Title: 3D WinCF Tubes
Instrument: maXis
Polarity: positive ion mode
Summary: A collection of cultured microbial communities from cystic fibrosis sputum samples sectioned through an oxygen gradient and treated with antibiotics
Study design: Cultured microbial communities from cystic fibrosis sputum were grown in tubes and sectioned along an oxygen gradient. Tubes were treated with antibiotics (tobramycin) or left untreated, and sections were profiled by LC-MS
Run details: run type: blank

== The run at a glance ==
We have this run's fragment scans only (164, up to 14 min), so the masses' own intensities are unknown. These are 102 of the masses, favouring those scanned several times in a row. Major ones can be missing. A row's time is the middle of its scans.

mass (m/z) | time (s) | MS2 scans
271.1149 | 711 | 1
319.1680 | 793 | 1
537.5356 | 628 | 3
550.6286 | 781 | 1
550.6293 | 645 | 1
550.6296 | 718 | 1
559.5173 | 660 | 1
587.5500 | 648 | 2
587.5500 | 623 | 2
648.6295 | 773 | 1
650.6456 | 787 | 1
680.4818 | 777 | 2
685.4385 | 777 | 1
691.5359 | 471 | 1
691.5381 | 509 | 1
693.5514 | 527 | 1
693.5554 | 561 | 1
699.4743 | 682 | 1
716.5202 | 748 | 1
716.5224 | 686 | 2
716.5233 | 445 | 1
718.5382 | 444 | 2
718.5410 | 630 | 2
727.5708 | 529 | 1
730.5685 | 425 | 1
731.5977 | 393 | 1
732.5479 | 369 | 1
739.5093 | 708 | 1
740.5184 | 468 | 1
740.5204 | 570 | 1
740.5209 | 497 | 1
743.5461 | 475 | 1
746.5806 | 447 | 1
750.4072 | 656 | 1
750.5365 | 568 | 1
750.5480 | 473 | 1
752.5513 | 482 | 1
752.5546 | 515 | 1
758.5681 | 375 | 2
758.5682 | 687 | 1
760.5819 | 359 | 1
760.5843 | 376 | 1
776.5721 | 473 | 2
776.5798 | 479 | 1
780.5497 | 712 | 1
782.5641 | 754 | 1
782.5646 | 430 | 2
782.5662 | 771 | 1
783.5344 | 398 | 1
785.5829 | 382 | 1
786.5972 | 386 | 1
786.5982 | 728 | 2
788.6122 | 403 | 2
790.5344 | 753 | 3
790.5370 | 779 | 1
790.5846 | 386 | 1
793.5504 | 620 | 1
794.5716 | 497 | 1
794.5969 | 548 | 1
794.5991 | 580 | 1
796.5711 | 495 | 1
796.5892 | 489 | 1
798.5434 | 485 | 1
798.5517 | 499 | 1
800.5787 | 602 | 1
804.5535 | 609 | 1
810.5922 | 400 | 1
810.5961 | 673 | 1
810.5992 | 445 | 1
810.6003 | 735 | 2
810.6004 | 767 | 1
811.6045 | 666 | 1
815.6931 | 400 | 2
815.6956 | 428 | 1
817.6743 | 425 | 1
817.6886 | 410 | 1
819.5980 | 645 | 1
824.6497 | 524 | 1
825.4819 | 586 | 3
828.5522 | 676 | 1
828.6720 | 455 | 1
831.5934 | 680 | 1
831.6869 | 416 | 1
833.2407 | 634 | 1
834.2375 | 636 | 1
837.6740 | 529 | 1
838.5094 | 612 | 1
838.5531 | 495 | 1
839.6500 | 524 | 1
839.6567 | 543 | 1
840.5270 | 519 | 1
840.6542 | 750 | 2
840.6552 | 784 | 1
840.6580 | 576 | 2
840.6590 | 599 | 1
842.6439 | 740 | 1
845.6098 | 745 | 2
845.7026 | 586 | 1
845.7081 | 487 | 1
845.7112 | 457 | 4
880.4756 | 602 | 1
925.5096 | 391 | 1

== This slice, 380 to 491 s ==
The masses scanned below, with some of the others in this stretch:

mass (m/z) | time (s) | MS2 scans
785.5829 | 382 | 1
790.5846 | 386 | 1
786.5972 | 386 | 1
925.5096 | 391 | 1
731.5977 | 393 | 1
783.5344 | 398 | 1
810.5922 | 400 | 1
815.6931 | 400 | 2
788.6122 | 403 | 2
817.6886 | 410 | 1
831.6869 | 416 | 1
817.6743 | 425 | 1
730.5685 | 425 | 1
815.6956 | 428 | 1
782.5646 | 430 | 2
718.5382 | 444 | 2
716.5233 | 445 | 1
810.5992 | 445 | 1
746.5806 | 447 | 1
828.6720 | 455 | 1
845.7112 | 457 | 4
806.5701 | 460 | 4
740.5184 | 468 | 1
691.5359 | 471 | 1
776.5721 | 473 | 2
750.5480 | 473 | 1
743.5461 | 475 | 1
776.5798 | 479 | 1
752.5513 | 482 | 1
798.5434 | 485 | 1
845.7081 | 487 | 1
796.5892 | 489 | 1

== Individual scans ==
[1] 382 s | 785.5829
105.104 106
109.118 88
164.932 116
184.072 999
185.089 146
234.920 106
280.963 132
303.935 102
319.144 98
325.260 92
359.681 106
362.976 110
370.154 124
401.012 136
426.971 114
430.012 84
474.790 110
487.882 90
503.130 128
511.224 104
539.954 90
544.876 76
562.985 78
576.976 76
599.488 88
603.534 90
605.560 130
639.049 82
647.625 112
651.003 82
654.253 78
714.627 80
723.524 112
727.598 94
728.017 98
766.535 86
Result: Tentative composition C44H83NO8P+. What was isolated is the M+1 isotope of that ion.

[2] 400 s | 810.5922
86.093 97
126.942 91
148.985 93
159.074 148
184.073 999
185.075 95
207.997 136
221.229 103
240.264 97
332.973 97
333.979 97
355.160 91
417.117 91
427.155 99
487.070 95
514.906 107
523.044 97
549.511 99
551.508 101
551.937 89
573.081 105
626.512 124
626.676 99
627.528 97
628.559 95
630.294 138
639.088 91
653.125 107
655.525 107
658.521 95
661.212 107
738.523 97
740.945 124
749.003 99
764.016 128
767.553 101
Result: A weak lead: PC 38:4, C46H84NO8P, [M+H]+. This scan alone may not settle the call. (p = 0.67).
Peak assignments: 767.553 = C44H80O8P+ loss of C2H5N

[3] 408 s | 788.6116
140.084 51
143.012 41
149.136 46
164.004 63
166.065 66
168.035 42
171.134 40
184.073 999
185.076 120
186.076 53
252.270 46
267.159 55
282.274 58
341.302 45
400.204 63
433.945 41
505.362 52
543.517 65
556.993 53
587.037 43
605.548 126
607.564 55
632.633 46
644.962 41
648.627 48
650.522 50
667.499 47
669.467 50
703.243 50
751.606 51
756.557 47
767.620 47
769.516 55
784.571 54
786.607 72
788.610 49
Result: Fragments are those of a phosphatidylcholine. Mass fits PC 36:1, C44H86NO8P, as [M+H]+. Sum composition; the individual chains are not resolved.
Peak assignments: 648.627 = C42H82NO3+; 632.633 = C42H82NO2+; 607.564 = C39H75O4+; 605.548 = C39H73O4+; 505.362 = C27H54O6P+; 341.302 = C21H41O3+; 267.159 = C15H23O4+; 166.065 = C12H8N+

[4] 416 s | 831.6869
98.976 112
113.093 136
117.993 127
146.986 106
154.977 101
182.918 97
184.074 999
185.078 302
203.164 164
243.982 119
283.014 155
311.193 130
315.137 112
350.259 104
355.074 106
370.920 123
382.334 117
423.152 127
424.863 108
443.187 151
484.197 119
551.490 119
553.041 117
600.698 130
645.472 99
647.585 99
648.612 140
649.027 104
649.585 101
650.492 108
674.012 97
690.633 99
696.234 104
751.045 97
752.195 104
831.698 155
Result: Tentative composition C47H96N2O7P+. This scan alone may not settle the call.

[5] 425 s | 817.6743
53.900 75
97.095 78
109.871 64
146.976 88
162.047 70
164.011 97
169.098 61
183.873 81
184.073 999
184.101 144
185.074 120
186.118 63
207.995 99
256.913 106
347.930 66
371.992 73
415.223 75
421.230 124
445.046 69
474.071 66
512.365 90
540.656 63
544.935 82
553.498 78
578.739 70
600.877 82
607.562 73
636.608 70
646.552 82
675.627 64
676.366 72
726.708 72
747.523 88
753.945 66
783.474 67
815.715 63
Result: A weak lead: PC O-38:2, C46H90NO7P, [M+NH4]+. This scan alone may not settle the call. (p = 0.68).
Peak assignments: 646.552 = C37H77NO5P+; 636.608 = C44H78NO+; 512.365 = C25H55NO7P+; 169.098 = C6H18O3P+

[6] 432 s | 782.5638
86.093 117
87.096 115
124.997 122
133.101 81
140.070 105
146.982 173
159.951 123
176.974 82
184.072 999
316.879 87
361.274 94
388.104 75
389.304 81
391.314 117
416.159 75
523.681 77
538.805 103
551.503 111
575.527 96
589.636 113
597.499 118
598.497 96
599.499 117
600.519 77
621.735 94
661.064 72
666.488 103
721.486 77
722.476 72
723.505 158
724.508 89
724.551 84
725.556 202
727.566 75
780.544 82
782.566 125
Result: Tentative composition C42H82NNaO8P+. (p = 0.66).
Peak assignments: 782.566 = C42H82NNaO8P+ precursor; 727.566 = C42H80O7P+ loss of H2NNaO; 361.274 = C23H37O3+; 140.070 = C7H10NO2+; 133.101 = C10H13+

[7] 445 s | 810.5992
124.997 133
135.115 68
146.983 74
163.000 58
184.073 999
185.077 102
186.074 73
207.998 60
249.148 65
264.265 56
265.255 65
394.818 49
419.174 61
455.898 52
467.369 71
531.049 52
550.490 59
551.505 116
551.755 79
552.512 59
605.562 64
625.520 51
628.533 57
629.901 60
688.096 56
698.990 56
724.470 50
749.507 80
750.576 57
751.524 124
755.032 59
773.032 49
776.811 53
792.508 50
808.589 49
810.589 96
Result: Probably PC 38:4, C46H84NO8P, as [M+H]+. (p = 0.74).
Peak assignments: 810.589 = C46H85NO8P+ precursor; 751.524 = C43H76O8P+ loss of C3H9N; 750.576 = C44H81NO6P+ loss of C2H4O2; 552.512 = C38H66NO+; 550.490 = C31H69NO4P+; 467.369 = C28H51O5+; 249.148 = C15H21O3+; 207.998 = C5H7NO6P+; 186.074 = C8H12NO4+; 163.000 = CH8O7P+; 135.115 = C10H15+

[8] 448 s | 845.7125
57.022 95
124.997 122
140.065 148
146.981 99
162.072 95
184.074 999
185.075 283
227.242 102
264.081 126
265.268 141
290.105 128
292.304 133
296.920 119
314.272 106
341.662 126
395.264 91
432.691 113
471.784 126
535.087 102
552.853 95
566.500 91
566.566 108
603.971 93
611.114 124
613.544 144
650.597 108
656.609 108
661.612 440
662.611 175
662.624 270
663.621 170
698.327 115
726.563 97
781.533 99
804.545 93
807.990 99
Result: A weak lead: PC O-40:2, C48H94NO7P, [M+NH4]+. (p = 0.57).
Peak assignments: 656.609 = C40H83NO3P+; 395.264 = C18H40N2O5P+; 124.997 = C4HN2O3+

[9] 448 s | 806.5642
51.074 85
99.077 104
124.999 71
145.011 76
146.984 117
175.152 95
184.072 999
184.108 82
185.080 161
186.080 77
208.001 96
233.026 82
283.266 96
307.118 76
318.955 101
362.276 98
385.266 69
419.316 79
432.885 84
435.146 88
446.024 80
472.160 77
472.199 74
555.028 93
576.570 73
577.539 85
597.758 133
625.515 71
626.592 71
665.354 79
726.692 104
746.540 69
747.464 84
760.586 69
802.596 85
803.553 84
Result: Probably PC 38:6, C46H80NO8P, as [M+H]+. (p = 0.74).
Peak assignments: 746.540 = C44H77NO6P+ loss of C2H4O2; 576.570 = C38H74NO2+; 419.316 = C26H43O4+; 185.080 = C9H13O4+; 184.108 = C6H19NO3P+; 124.999 = C2H6O4P+

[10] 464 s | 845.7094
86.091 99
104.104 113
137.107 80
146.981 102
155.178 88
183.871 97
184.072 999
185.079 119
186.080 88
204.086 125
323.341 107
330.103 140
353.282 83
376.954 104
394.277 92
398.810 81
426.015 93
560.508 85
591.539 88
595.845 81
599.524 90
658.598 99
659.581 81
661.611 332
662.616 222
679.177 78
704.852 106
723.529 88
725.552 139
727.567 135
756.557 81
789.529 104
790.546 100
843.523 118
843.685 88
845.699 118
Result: Probably PC O-40:2, C48H94NO7P, as [M+NH4]+. (p = 0.74).
Peak assignments: 845.699 = C48H98N2O7P+ precursor; 591.539 = C37H71N2O3+; 323.341 = C21H43N2+; 185.079 = C9H13O4+; 155.178 = C11H23+

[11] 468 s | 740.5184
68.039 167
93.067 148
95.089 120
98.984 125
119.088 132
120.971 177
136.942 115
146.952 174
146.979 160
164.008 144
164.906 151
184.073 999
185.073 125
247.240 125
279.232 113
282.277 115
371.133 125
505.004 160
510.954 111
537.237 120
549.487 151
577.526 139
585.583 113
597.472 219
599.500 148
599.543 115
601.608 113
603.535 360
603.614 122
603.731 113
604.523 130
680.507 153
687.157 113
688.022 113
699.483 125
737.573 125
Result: Tentative composition C41H75NO8P+.

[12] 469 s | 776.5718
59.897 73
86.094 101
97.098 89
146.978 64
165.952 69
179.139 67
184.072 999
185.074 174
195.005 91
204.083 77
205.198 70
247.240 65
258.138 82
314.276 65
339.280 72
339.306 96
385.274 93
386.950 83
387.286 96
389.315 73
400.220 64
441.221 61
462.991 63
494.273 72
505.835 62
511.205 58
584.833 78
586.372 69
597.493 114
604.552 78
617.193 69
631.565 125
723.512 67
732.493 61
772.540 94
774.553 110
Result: Tentative composition C42H83NO9P+. This scan alone may not settle the call. (p = 0.75).
Peak assignments: 631.565 = C41H75O4+; 441.221 = C19H38O9P+; 389.315 = C22H46O3P+; 387.286 = C25H39O3+; 385.274 = C25H37O3+; 339.306 = C25H39+; 247.240 = C18H31+; 195.005 = C5H8O6P+; 165.952 = C2HNO6P+

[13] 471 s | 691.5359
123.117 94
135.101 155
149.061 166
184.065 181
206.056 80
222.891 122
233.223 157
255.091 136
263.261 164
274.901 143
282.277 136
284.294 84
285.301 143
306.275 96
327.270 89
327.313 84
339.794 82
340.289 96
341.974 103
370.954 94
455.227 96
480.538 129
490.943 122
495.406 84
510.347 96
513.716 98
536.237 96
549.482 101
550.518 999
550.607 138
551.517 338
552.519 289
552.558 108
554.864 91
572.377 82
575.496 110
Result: Mass differences fit C2H8NO4P to 550.518. By mass alone: 135.101 C6H15O3+, 123.117 C9H15+.

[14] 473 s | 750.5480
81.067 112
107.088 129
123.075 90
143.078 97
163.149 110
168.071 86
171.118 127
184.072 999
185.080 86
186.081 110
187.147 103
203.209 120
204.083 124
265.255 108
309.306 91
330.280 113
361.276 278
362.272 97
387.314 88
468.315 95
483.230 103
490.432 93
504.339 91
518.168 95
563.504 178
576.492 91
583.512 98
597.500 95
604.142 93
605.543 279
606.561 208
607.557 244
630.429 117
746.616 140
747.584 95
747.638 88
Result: Tentative composition C43H77NO7P+.
Peak assignments: 606.561 = C42H72NO+; 597.500 = C36H70O4P+; 504.339 = C26H51NO6P+; 330.280 = C22H36NO+; 187.147 = C14H19+; 185.080 = C9H13O4+

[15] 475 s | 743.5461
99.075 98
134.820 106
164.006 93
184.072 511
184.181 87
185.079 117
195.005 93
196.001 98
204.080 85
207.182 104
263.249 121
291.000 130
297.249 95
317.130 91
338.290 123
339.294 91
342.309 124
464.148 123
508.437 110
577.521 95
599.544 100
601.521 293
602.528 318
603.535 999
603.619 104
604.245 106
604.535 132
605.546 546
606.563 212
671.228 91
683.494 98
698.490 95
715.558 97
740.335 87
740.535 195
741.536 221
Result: Tentative composition C41H77NO8P+. What was isolated is the M+1 isotope of that ion. (p = 0.64)

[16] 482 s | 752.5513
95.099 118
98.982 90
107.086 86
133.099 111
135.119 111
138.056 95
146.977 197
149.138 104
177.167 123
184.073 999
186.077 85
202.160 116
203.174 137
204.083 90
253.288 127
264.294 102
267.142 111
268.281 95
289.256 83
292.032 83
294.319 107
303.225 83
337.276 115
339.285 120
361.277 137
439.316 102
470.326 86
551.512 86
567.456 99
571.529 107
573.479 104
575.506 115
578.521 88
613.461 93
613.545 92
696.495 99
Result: Tentative composition C43H79NO7P+.
Peak assignments: 696.495 = C39H71NO7P+ loss of C4H8; 613.461 = C35H66O6P+; 578.521 = C33H73NO4P+; 551.512 = C39H67O+; 470.326 = C22H49NO7P+; 439.316 = C22H48O6P+; 339.285 = C21H39O3+; 253.288 = C18H37+; 202.160 = C14H20N+; 133.099 = C10H13+; 107.086 = C8H11+

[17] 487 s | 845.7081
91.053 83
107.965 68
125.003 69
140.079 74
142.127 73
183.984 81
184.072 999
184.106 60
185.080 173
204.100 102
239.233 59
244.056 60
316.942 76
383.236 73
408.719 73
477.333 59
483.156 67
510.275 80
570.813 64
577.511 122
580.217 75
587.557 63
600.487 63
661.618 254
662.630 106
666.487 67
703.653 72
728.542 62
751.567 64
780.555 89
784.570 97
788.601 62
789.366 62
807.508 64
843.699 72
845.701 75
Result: Likely formula C48H94NO7P ([M+NH4]+, ion C48H98N2O7P+). (p = 0.74). Likely class: Glycerophospholipids.
Peak assignments: 477.333 = C25H50O6P+; 244.056 = C6H15NO7P+; 204.100 = C12H14NO2+; 185.080 = C9H13O4+; 91.053 = C7H7+

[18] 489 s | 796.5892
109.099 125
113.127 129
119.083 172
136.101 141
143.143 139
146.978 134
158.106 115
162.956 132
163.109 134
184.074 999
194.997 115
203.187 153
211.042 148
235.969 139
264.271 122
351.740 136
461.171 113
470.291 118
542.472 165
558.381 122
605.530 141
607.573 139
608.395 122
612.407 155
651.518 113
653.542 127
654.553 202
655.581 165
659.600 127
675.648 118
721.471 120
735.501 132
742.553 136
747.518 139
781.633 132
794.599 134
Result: Tentative composition C45H83NO8P+. This scan alone may not settle the call.

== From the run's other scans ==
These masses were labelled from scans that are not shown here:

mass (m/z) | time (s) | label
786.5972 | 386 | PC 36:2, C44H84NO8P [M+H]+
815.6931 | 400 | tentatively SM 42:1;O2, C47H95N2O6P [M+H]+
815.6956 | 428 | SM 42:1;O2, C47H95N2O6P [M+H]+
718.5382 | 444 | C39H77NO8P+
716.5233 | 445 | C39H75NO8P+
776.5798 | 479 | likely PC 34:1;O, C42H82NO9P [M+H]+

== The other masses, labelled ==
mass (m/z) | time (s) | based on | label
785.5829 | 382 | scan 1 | perhaps an isotope peak of C44H83NO8P+
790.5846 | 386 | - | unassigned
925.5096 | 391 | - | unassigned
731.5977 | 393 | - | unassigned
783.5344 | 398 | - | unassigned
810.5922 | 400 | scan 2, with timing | tentatively PC 38:4, C46H84NO8P [M+H]+, though it may just be [M+Na]+ of the molecule that gives 788.6122 (PC 36:1)
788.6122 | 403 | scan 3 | PC 36:1, C44H86NO8P [M+H]+
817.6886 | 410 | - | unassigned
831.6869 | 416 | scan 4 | tentatively C47H96N2O7P+
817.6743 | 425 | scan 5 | tentatively PC O-38:2, C46H90NO7P [M+NH4]+
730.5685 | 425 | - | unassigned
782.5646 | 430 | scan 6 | tentatively C42H82NNaO8P+
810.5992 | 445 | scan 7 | likely PC 38:4, C46H84NO8P [M+H]+
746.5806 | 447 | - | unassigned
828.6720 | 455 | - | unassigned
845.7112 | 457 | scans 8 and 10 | likely PC O-40:2, C48H94NO7P [M+NH4]+
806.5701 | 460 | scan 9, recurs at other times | likely PC 38:6, C46H80NO8P [M+H]+ (perhaps background, or a peak's tail)
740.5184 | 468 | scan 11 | tentatively C41H75NO8P+
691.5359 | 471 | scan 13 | unassigned
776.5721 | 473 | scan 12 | tentatively C42H83NO9P+
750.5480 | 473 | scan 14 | tentatively C43H77NO7P+
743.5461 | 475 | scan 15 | perhaps an isotope peak of C41H77NO8P+
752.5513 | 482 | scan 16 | tentatively C43H79NO7P+
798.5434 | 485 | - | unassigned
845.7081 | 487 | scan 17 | probably C48H94NO7P [M+NH4]+
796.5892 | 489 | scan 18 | tentatively C45H83NO8P+